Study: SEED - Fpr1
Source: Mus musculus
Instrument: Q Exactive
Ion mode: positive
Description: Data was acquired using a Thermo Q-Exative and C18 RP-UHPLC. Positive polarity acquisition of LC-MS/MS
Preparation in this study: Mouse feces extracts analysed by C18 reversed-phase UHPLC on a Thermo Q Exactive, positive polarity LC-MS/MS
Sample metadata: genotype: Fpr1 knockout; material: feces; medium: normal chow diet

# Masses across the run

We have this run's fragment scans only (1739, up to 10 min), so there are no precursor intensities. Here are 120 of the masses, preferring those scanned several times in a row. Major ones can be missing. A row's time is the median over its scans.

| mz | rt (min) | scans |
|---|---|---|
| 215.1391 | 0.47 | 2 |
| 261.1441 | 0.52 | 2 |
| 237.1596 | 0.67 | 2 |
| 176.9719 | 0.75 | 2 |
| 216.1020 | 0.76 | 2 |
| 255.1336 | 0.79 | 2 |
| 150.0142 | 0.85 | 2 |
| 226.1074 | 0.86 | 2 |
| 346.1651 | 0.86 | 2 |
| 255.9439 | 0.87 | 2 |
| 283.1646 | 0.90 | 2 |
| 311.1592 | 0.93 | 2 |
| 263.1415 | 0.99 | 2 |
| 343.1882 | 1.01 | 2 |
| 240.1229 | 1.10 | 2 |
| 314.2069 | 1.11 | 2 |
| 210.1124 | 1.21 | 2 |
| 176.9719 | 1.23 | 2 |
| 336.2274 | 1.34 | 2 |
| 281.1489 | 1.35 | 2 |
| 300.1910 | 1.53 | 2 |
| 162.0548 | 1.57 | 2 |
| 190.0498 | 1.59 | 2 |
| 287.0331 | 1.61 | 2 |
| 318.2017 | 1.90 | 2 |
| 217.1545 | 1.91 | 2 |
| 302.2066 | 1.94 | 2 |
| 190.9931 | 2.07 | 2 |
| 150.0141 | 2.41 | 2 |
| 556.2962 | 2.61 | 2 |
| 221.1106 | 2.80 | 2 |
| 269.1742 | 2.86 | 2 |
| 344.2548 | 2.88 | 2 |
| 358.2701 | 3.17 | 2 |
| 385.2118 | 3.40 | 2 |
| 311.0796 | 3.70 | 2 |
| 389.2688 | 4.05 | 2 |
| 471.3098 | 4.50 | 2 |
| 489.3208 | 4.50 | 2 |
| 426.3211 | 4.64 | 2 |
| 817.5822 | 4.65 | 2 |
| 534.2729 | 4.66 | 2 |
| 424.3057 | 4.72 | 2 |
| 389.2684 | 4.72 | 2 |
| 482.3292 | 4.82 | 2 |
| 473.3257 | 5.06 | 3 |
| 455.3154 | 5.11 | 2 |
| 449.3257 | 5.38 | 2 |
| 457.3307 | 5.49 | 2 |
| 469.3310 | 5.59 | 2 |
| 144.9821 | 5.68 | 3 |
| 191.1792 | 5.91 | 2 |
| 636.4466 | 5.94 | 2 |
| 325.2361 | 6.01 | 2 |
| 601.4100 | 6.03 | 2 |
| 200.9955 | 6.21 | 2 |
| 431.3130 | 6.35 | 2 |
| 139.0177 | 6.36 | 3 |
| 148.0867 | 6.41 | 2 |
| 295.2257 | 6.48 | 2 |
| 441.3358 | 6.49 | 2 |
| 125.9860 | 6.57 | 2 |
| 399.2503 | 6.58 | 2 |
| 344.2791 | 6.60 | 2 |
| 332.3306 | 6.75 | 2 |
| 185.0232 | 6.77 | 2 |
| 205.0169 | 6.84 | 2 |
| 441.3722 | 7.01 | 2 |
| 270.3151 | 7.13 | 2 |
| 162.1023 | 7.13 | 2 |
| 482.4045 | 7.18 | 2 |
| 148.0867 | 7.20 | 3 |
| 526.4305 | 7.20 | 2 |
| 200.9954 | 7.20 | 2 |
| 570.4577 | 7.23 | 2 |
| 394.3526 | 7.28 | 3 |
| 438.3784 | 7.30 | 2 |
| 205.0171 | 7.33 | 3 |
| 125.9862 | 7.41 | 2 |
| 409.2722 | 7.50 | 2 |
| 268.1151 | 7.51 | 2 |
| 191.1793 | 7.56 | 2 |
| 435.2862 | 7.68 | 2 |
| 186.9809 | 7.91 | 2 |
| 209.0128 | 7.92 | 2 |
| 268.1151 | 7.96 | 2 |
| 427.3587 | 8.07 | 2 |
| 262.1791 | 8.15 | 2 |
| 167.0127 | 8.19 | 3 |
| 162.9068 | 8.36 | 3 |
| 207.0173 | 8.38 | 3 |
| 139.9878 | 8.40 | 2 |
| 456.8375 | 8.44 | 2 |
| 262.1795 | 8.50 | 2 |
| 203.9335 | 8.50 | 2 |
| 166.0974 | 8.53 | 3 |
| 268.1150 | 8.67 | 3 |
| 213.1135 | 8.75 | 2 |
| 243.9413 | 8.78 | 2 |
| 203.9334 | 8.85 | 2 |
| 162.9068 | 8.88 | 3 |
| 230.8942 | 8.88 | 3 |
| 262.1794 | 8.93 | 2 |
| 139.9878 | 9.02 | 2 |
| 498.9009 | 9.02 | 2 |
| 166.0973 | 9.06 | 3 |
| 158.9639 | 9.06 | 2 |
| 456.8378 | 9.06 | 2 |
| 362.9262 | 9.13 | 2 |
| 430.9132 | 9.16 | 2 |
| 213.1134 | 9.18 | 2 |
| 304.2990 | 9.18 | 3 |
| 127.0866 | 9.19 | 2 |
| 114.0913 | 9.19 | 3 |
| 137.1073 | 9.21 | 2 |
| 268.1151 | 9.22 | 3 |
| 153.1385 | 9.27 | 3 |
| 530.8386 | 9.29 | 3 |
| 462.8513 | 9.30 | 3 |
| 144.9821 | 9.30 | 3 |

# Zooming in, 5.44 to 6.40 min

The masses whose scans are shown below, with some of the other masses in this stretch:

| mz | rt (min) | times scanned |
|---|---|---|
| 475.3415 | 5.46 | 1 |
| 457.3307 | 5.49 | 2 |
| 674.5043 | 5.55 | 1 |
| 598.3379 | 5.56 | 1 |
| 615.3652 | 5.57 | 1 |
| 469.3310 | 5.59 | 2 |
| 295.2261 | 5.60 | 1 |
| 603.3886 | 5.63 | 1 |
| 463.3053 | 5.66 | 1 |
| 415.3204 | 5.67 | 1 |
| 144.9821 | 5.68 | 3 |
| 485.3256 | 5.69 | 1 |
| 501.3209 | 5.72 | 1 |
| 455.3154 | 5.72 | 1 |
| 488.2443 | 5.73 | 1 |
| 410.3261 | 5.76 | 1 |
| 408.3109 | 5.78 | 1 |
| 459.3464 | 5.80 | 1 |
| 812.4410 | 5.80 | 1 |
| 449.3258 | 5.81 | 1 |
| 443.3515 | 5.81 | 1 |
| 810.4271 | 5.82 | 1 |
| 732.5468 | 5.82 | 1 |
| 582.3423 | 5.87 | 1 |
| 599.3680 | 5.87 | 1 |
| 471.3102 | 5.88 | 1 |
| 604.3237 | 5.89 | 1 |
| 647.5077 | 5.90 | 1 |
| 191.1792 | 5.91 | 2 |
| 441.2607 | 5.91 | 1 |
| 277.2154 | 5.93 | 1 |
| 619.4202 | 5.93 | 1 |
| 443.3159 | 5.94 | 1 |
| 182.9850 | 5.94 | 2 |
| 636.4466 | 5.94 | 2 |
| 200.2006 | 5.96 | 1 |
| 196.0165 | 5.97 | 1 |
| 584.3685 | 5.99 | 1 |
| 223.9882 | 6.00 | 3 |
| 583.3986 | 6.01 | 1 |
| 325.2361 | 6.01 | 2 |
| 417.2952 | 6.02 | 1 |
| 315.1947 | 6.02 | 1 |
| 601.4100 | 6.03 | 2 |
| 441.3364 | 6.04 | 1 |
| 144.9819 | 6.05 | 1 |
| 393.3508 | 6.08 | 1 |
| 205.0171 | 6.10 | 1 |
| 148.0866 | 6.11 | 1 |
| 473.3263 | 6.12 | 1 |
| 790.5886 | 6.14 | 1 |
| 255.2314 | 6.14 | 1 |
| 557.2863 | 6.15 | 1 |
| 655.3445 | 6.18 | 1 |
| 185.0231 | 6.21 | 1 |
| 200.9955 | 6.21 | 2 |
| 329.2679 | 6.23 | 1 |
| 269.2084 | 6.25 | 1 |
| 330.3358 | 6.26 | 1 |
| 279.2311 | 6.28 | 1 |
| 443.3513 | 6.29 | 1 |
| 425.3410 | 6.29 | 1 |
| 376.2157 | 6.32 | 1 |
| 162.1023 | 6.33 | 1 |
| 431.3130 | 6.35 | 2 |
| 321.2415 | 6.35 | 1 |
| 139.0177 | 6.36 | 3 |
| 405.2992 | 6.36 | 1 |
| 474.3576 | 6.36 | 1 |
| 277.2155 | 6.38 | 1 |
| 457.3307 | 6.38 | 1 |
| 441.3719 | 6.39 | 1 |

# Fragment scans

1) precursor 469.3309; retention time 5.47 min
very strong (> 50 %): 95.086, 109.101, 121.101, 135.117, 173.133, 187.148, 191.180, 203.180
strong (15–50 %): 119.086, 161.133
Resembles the [M+H-H2O]+ spectrum of 3-O-acetyl-11-hydroxy-beta-boswellic acid (CC(=O)OC1CCC2(C)C(CCC3(C)C2C(O)C=C2C4C(C)C(C)CCC4(C)CCC23C)C1(C)C(=O)O, m/z 497.3625); the precursor differs by -C2H4. That gives C30H45O4+. The formula is firmer than the structure.
Peak assignments: 95.086: C7H11+; 109.101: C8H13+; 119.086: C9H11+; 121.101: C9H13+; 135.117: C10H15+; 161.133: C12H17+; 173.133: C13H17+; 187.148: C14H19+; 191.180: C14H23+; 203.180: C15H23+

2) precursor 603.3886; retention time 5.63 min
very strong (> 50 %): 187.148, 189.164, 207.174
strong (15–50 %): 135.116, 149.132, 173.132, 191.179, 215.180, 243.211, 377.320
Ion formula C35H55O8+; adduct and structure open. Estimated probability 0.96.
Peak assignments: 135.116: C10H15+; 149.132: C11H17+; 173.132: C13H17+; 187.148: C14H19+; 189.164: C14H21+; 191.179: C14H23+; 207.174: C14H23O+; 215.180: C16H23+; 243.211: C18H27+; 377.320: C28H41+

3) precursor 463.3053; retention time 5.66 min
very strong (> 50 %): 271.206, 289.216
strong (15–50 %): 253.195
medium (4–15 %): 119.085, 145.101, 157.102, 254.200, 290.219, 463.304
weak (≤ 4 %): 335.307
Ion C27H43O6+, likely [M+H]+ of C27H42O6; structure open. Estimated probability 0.90.
Peak assignments: 119.085: C9H11+; 145.101: C11H13+; 157.102: C12H13+; 253.195: C19H25+; 271.206: C19H27O+; 289.216: C19H29O2+; 463.304: precursor

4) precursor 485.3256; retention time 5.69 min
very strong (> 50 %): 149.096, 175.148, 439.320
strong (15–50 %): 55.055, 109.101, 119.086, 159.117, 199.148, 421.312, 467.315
Ion C30H45O5+, likely [M+H]+ of C30H44O5; structure open. Estimated probability 0.94. Likely class: Prenol lipids.
Peak assignments: 55.055: C4H7+; 109.101: C8H13+; 119.086: C9H11+; 149.096: C10H13O+; 159.117: C12H15+; 175.148: C13H19+; 199.148: C15H19+; 421.312: C29H41O2+ (loss of CH2O2 + H2O); 439.320: C29H43O3+ (loss of CH2O2); 467.315: C30H43O4+ (loss of H2O)

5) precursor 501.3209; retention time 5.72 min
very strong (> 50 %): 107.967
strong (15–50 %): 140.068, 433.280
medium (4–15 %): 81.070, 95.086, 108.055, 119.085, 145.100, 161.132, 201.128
Best ion formula, uncertain: C30H45O6+. Some main peaks are unassigned, so the spectrum may be mixed.

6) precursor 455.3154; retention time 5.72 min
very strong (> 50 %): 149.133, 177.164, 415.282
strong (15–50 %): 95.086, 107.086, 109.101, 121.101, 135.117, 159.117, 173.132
Ion formula C29H43O4+; adduct and structure open. Estimated probability 1.00.
Peak assignments: 95.086: C7H11+; 107.086: C8H11+; 109.101: C8H13+; 121.101: C9H13+; 135.117: C10H15+; 149.133: C11H17+; 159.117: C12H15+; 173.132: C13H17+; 177.164: C13H21+

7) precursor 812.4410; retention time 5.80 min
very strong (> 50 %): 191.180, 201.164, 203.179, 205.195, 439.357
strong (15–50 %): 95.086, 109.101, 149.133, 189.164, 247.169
Ion C41H66NO15+, likely [M+NH4]+ of C41H62O15; structure open. Estimated probability 0.92.
Structure candidates for C41H62O15 [M+NH4]+, most likely first: Betavulgaroside IV, CC1(C)CCC2(C(=O)O)CCC3(C)C(=CCC4C5(C)CCC(OC6OC(C(=O)O)C(O)C(OC(OCC(=O)O)C(O)C(=O)O)C6O)C(C)(C)C5CCC43C)C2C1, p=43%; CC1C(OC2OC(C(=O)O)C(O)C(O)C2OC2OC(C(=O)O)C(O)C(O)C2O)CCC2(C)C1CCC1(C)C2CC=C2C3CC(C)(C(=O)O)CCC3(C)CCC21C, p=7%; other, p=50%
Peak assignments: 95.086: C7H11+; 109.101: C8H13+; 149.133: C11H17+; 189.164: C14H21+; 191.180: C14H23+; 201.164: C15H21+; 203.179: C15H23+; 205.195: C15H25+; 247.169: C16H23O2+; 439.357: C30H47O2+

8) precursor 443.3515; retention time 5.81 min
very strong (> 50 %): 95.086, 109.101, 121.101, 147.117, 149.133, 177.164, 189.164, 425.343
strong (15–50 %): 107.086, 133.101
Level 3: related to the [M+H]+ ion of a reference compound, CC(=CCCC(CO)C1CCC2(C)C3=C(CCC12C)C1(C)CCC(=O)C(C)(C)C1CC3)C(=O)O, with -CO (-27.9949 Da). That gives C29H46O3 ([M+H]+). The link is tentative.
Peak assignments: 95.086: C7H11+; 107.086: C8H11+; 109.101: C8H13+; 121.101: C9H13+; 133.101: C10H13+; 147.117: C11H15+; 149.133: C11H17+; 177.164: C13H21+; 189.164: C14H21+; 425.343: C29H45O2+ (loss of H2O)

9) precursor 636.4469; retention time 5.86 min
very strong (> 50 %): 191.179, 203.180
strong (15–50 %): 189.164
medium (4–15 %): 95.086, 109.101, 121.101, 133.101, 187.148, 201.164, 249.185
[M+NH4]+ of C36H58O8; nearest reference CC1(C)CCC2(C(=O)OC3OC(CO)C(O)C(O)C3O)CCC3(C)C(=CCC4C5(C)CCC(O)C(C)(C)C5CCC43C)C2C1, or a close isomer.
Peak assignments: 95.086: C7H11+; 109.101: C8H13+; 121.101: C9H13+; 133.101: C10H13+; 189.164: C14H21+; 191.179: C14H23+; 201.164: C15H21+; 203.180: C15H23+

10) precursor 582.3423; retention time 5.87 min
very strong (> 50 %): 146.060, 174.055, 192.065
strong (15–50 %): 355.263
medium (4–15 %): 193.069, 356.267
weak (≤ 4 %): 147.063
Ion C34H48NO7+, likely [M+H]+ of C34H47NO7; structure open. Estimated probability 0.96. Likely class: Steroids and steroid derivatives.
Structure candidates for C34H47NO7 [M+H]+, most likely first: CC(CCC(=O)O)C1CCC2C3C(O)CC4CC(OC(=O)CC5C(=O)Nc6ccccc65)CCC4(C)C3CC(O)C12C (in silico), p=17%; other, p=83%
Peak assignments: 146.060: C9H8NO+; 174.055: C10H8NO2+; 192.065: C10H10NO3+; 355.263: C24H35O2+

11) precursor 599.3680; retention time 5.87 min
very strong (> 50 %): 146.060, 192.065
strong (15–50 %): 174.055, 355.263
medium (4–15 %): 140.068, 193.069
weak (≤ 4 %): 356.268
Appears at about the same time as scan 10, and the two masses fit one molecule, C34H47NO7, as [M+H]+ there and [M+NH4]+ here. That would make the ion C34H51N2O7+.
Structure candidates for C34H47NO7 [M+NH4]+, most likely first: CC(CCC(=O)O)C1CCC2C3C(O)CC4CC(OC(=O)CC5C(=O)Nc6ccccc65)CCC4(C)C3CC(O)C12C (in silico), p=15%; other, p=85%
Peak assignments: 146.060: C9H8NO+; 174.055: C10H8NO2+; 192.065: C10H10NO3+; 355.263: C24H35O2+

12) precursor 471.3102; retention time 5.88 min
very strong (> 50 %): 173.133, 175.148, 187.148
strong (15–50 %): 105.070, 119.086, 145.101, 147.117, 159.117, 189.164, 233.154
Ion formula C29H43O5+; adduct and structure open. Estimated probability 1.00.
Peak assignments: 105.070: C8H9+; 119.086: C9H11+; 145.101: C11H13+; 147.117: C11H15+; 159.117: C12H15+; 173.133: C13H17+; 175.148: C13H19+; 187.148: C14H19+; 189.164: C14H21+; 233.154: C15H21O2+

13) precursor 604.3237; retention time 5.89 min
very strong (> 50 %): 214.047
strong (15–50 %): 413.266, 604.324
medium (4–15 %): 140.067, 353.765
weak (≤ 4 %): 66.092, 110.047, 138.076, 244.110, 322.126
Appears at about the same time as scan 10, and the two masses fit one molecule, C34H47NO7, as [M+H]+ there and [M+Na]+ here. So this ion is probably C34H47NNaO7+.
Structure candidates for C34H47NO7 [M+Na]+, most likely first: CC(CCC(=O)O)C1CCC2C3C(O)CC4CC(OC(=O)CC5C(=O)Nc6ccccc65)CCC4(C)C3CC(O)C12C (in silico), p=17%; other, p=83%
Peak assignments: 214.047: C10H9NNaO3+; 413.266: C24H38NaO4+; 604.324: precursor

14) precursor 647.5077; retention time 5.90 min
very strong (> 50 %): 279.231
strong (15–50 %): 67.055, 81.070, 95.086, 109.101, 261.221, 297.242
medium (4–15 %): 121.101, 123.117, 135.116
Tentative formulas, best first: C36H71O9+ 0.72. The first would be C36H70O9 as [M+H]+. If C36H71O9+: assigned ions: 297.242 C18H33O3+, 279.231 C18H31O2+, 261.221 C18H29O+, 135.116 C10H15+, 123.117 C9H15+, 121.101 C9H13+, 109.101 C8H13+, 95.086 C7H11+, 81.070 C6H9+, 67.055 C5H7+.

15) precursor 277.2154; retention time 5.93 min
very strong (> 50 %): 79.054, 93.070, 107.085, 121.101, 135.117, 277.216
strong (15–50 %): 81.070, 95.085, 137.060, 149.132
[M+H-H2O]+ of FA 18:3;O, C18H30O3; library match, given at the level the spectrum supports.
Peak assignments: 79.054: C6H7+; 81.070: C6H9+; 93.070: C7H9+; 95.085: C7H11+; 107.085: C8H11+; 121.101: C9H13+; 135.117: C10H15+; 137.060: C8H9O2+; 149.132: C11H17+; 277.216: precursor

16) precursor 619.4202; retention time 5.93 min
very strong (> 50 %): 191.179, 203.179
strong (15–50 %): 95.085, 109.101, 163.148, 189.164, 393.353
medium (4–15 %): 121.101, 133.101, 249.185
Elutes with scan 9, and together they fit one molecule, C36H58O8, as [M+NH4]+ there and [M+H]+ here. Likely CC1(C)CCC2(C(=O)OC3OC(CO)C(O)C(O)C3O)CCC3(C)C(=CCC4C5(C)CCC(O)C(C)(C)C5CCC43C)C2C1 or a close isomer (C36H58O8, [M+H]+). Estimated probability 0.78. Likely class: Prenol lipids.
Structure candidates for C36H58O8 [M+H]+, most likely first: CC1(C)CCC2(C(=O)OC3OC(CO)C(O)C(O)C3O)CCC3(C)C(=CCC4C5(C)CCC(O)C(C)(C)C5CCC43C)C2C1, p=28%; Vitalboside A, CC1(C)CCC2(C(=O)O)CCC3(C)C(=CCC4C5(C)CCC(OC6OC(CO)C(O)C(O)C6O)C(C)(C)C5CCC43C)C2C1, p=9%; CC1CCC2(C(=O)OC3OC(CO)C(O)C(O)C3O)CCC3(C)C(=CCC4C5(C)CCC(O)C(C)(C)C5CCC43C)C2C1C, p=5%; CC1(C)CCC2(C(=O)OC(C=O)C(O)C(O)C(O)CO)CCC3(C)C(=CCC4C5(C)CCC(O)C(C)(C)C5CCC43C)C2C1, p=3%; other, p=55%
Peak assignments: 95.085: C7H11+; 109.101: C8H13+; 121.101: C9H13+; 133.101: C10H13+; 163.148: C12H19+; 189.164: C14H21+; 191.179: C14H23+; 203.179: C15H23+; 249.185: C16H25O2+; 393.353: C29H45+

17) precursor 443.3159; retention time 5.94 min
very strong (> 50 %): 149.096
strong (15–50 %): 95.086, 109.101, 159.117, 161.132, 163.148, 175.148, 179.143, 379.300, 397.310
Ion C28H43O4+, likely [M+H]+ of C28H42O4; structure open. Estimated probability 0.88.
Peak assignments: 95.086: C7H11+; 109.101: C8H13+; 149.096: C10H13O+; 159.117: C12H15+; 161.132: C12H17+; 163.148: C12H19+; 175.148: C13H19+; 179.143: C12H19O+; 379.300: C27H39O+ (loss of CH2O2 + H2O); 397.310: C27H41O2+ (loss of CH2O2)

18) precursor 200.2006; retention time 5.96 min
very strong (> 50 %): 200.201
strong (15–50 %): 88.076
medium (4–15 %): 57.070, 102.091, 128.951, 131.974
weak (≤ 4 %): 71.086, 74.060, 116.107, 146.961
[M+H]+ of C12H25NO; a weak lead is Dodecanamide, CCCCCCCCCCCC(N)=O or something close to it. Estimated probability 0.64.
Peak assignments: 57.070: C4H9+; 71.086: C5H11+; 74.060: C3H8NO+; 88.076: C4H10NO+; 102.091: C5H12NO+ (loss of C7H14); 116.107: C6H14NO+ (loss of C6H12); 200.201: precursor

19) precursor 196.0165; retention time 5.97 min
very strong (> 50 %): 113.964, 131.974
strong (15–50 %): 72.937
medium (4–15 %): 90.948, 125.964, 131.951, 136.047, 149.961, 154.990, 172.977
Likely inorganic or metal-containing ion. Estimated probability 0.80.

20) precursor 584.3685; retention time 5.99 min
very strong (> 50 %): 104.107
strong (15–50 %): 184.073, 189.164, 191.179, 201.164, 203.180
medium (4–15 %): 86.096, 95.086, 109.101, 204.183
Best ion formula, uncertain: C31H55NO7P+. A better scan would help confirm this. Estimated probability 0.69.
Peak assignments: 86.096: C5H12N+; 95.086: C7H11+; 104.107: C5H14NO+; 109.101: C8H13+; 184.073: C5H15NO4P+; 189.164: C14H21+; 191.179: C14H23+; 201.164: C15H21+; 203.180: C15H23+

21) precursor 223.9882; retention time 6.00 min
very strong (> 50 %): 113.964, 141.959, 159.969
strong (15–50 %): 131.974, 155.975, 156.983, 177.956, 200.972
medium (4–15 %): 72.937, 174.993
Likely inorganic or metal-containing ion. Estimated probability 0.80.

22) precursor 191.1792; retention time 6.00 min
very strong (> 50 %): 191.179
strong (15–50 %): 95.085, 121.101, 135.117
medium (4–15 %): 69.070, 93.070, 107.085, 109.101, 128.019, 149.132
Ion formula C14H23+; adduct and structure open. Estimated probability 1.00.
Peak assignments: 69.070: C5H9+; 93.070: C7H9+ (loss of C7H14); 95.085: C7H11+ (loss of C7H12); 107.085: C8H11+ (loss of C6H12); 109.101: C8H13+ (loss of C6H10); 121.101: C9H13+ (loss of C5H10); 135.117: C10H15+ (loss of C4H8); 149.132: C11H17+ (loss of C3H6); 191.179: precursor

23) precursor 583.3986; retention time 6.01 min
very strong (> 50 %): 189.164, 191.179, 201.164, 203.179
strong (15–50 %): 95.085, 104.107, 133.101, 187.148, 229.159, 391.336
Appears at about the same time as scan 9, and the two masses fit one molecule, C36H58O8, as [M+NH4]+ there and [M+H-2H2O]+ here. That would make the ion C36H55O6+.
Peak assignments: 95.085: C7H11+; 133.101: C10H13+; 187.148: C14H19+; 189.164: C14H21+; 191.179: C14H23+; 201.164: C15H21+; 203.179: C15H23+; 229.159: C16H21O+; 391.336: C29H43+

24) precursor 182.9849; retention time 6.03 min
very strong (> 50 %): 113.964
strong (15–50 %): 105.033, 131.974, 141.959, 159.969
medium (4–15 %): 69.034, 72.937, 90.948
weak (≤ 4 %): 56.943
Likely inorganic or metal-containing ion. Estimated probability 0.80.

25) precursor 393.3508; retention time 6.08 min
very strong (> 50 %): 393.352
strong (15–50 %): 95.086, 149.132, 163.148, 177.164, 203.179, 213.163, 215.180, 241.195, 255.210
Best ion formula, uncertain: C29H45+. Estimated probability 0.86.
Peak assignments: 95.086: C7H11+; 149.132: C11H17+; 163.148: C12H19+; 177.164: C13H21+; 203.179: C15H23+; 213.163: C16H21+; 215.180: C16H23+; 241.195: C18H25+; 255.210: C19H27+; 393.352: precursor

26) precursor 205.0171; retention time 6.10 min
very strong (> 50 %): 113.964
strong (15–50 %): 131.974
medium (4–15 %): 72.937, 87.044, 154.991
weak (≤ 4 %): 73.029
Likely inorganic or metal-containing ion. Estimated probability 0.80.

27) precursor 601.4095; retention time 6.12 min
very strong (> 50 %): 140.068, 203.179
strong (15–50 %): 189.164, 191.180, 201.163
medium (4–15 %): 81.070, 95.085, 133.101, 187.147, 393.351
Best ion formula, uncertain: C36H57O7+. A better scan would help confirm this. Estimated probability 0.78.
Structure candidates for C36H58O8 [M+H-H2O]+, most likely first: CC1(C)CCC2(C(=O)OC3OC(CO)C(O)C(O)C3O)CCC3(C)C(=CCC4C5(C)CCC(O)C(C)(C)C5CCC43C)C2C1, p=19%; other, p=81%
Peak assignments: 81.070: C6H9+; 95.085: C7H11+; 133.101: C10H13+; 187.147: C14H19+; 189.164: C14H21+; 191.180: C14H23+; 201.163: C15H21+; 203.179: C15H23+; 393.351: C29H45+

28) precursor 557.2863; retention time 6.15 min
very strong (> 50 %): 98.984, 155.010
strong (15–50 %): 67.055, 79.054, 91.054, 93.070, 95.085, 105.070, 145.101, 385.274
A weak lead: LPG 22:6, C28H45O9P, [M+H]+. Estimated probability 0.63.
Peak assignments: 67.055: C5H7+; 79.054: C6H7+; 91.054: C7H7+; 93.070: C7H9+; 95.085: C7H11+; 98.984: H4O4P+; 105.070: C8H9+; 145.101: C11H13+; 155.010: C3H8O5P+; 385.274: C25H37O3+

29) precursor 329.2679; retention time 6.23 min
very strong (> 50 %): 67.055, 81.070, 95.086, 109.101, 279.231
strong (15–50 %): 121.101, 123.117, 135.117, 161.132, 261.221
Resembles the [M+H-H2O]+ spectrum of FA 18:1;O methyl ester (m/z 295.2632); the precursor differs by +H2O2. That gives C19H37O4+. The formula is firmer than the structure.
Peak assignments: 67.055: C5H7+; 81.070: C6H9+; 95.086: C7H11+; 109.101: C8H13+; 121.101: C9H13+; 123.117: C9H15+; 135.117: C10H15+; 161.132: C12H17+; 279.231: C18H31O2+

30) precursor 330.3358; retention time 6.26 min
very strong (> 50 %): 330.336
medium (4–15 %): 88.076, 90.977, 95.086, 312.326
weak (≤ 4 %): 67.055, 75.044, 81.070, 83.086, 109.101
Mass differences fit H2O to 312.326. Low-mass fragments fit 109.101 C8H13+, 95.086 C7H11+, 88.076 C4H10NO+, 83.086 C6H11+, 81.070 C6H9+, 75.044 C3H7O2+, 67.055 C5H7+.

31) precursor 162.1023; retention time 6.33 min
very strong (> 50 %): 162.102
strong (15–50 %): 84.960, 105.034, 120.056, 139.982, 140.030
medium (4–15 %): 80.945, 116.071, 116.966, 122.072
Best ion formula, uncertain: C9H12N3+. A better scan would help confirm this.

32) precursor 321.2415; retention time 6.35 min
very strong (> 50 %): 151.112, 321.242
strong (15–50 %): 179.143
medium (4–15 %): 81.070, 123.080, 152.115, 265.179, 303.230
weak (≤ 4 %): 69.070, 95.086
Ion formula C20H33O3+; adduct and structure open. Estimated probability 0.99.
Peak assignments: 81.070: C6H9+; 95.086: C7H11+; 123.080: C8H11O+; 151.112: C10H15O+; 179.143: C12H19O+; 265.179: C16H25O3+ (loss of C4H8); 303.230: C20H31O2+ (loss of H2O); 321.242: precursor

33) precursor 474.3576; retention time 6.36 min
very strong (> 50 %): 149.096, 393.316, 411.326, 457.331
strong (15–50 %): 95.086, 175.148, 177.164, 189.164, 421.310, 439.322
Ion formula C29H48NO4+; adduct and structure open. Estimated probability 1.00.
Peak assignments: 95.086: C7H11+; 149.096: C10H13O+; 175.148: C13H19+; 177.164: C13H21+; 189.164: C14H21+; 393.316: C28H41O+; 411.326: C28H43O2+ (loss of CH5NO2); 421.310: C29H41O2+ (loss of 2 H2O + NH3); 439.322: C29H43O3+ (loss of H2O + NH3); 457.331: C29H45O4+ (loss of NH3)

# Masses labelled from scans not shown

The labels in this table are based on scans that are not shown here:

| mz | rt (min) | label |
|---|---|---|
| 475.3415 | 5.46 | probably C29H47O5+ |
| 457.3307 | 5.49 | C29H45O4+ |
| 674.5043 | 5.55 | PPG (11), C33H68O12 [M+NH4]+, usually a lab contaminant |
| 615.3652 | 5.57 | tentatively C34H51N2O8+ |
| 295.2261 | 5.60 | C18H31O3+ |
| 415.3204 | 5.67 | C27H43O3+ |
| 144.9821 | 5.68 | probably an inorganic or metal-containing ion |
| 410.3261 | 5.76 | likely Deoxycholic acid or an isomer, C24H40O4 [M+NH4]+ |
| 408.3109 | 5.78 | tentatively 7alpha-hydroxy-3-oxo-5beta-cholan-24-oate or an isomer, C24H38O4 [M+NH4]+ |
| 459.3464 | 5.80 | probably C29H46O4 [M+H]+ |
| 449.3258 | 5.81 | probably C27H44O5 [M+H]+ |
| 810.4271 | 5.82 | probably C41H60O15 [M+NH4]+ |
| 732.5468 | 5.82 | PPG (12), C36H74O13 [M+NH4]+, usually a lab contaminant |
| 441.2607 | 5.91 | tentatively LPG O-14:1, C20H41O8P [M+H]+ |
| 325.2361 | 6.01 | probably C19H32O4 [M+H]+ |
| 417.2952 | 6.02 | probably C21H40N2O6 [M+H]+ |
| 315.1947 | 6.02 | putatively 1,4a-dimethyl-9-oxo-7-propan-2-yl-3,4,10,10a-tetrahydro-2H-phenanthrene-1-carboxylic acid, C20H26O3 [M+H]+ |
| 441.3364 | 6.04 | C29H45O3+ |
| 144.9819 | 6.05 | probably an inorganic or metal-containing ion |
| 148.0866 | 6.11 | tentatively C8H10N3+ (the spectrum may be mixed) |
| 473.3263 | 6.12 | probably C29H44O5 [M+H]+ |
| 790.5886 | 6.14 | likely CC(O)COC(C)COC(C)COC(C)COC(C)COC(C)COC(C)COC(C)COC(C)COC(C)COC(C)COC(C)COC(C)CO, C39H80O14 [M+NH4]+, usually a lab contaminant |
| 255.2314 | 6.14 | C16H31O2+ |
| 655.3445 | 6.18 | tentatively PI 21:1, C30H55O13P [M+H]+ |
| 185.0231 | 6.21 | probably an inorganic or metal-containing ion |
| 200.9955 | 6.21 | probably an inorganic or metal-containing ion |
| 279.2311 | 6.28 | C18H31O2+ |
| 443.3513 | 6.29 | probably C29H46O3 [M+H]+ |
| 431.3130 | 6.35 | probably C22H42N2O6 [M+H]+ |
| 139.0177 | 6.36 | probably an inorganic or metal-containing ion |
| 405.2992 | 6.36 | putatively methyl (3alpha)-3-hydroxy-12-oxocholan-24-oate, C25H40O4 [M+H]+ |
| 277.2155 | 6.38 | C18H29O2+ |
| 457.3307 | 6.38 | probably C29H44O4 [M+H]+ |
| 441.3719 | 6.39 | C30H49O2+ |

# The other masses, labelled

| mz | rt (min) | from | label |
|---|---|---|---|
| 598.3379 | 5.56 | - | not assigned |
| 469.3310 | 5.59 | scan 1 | C30H45O4+ |
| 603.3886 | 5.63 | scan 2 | C35H55O8+ |
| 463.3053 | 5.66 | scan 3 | probably C27H42O6 [M+H]+ |
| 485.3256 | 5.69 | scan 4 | probably C30H44O5 [M+H]+ |
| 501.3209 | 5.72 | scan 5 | tentatively C30H45O6+ (the spectrum may be mixed) |
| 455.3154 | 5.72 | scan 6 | C29H43O4+ |
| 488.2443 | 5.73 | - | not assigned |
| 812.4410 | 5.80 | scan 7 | probably C41H62O15 [M+NH4]+ |
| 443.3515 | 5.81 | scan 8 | probably C29H46O3 [M+H]+ |
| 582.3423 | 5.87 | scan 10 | probably C34H47NO7 [M+H]+ |
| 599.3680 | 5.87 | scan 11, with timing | probably [M+NH4]+ of the molecule that gives 582.3423 (C34H47NO7) |
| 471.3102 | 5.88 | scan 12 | C29H43O5+ |
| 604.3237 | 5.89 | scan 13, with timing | probably [M+Na]+ of the molecule that gives 582.3423 (C34H47NO7) |
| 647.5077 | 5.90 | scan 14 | not assigned |
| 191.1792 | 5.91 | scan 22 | C14H23+ |
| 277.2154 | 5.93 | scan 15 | putatively FA 18:3;O, C18H30O3 [M+H-H2O]+ |
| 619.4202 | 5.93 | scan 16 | likely CC1(C)CCC2(C(=O)OC3OC(CO)C(O)C(O)C3O)CCC3(C)C(=CCC4C5(C)CCC(O)C(C)(C)C5CCC43C)C2C1 or an isomer, C36H58O8 [M+H]+ |
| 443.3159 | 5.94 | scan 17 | probably C28H42O4 [M+H]+ |
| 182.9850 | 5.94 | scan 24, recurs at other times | probably an inorganic or metal-containing ion (perhaps background, or a peak's tail) |
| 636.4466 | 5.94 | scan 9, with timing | probably [M+NH4]+ of the molecule that gives 619.4202 (C36H58O8) |
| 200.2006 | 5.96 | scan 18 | tentatively Dodecanamide or an isomer, C12H25NO [M+H]+, usually a lab contaminant |
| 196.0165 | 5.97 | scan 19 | probably an inorganic or metal-containing ion |
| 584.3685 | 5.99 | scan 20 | tentatively C31H55NO7P+ |
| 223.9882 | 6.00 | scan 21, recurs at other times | probably an inorganic or metal-containing ion (perhaps background, or a peak's tail) |
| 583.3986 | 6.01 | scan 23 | tentatively C36H55O6+ |
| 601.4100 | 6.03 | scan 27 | tentatively C36H57O7+ |
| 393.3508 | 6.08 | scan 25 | tentatively C29H45+ |
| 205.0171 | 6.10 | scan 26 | probably an inorganic or metal-containing ion |
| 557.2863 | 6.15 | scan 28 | tentatively LPG 22:6, C28H45O9P [M+H]+ |
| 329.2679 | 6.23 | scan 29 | C19H37O4+ |
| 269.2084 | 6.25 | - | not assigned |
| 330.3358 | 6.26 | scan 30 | not assigned |
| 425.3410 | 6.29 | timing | probably [M+H-H2O]+ of the molecule that gives 443.3513 (C29H46O3) |
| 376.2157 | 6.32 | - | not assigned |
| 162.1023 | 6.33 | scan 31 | tentatively C9H12N3+ |
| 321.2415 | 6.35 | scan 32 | C20H33O3+ |
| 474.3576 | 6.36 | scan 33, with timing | probably [M+NH4]+ of the molecule that gives 457.3307 (C29H44O4) |

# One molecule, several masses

- At 5.87 min, 3 masses probably come from one molecule, C34H47NO7: 582.3423 [M+H]+, 604.3237 [M+Na]+ and 599.3680 [M+NH4]+.
- At 5.93 min, 2 masses probably come from one molecule, likely CC1(C)CCC2(C(=O)OC3OC(CO)C(O)C(O)C3O)CCC3(C)C(=CCC4C5(C)CCC(O)C(C)(C)C5CCC43C)C2C1 or an isomer (C36H58O8): 619.4202 [M+H]+ and 636.4466 [M+NH4]+.
- At 6.29 min, 2 masses probably come from one molecule, C29H46O3: 443.3513 [M+H]+ and 425.3410 [M+H-H2O]+.
- At 6.38 min, 2 masses probably come from one molecule, C29H44O4: 457.3307 [M+H]+ and 474.3576 [M+NH4]+.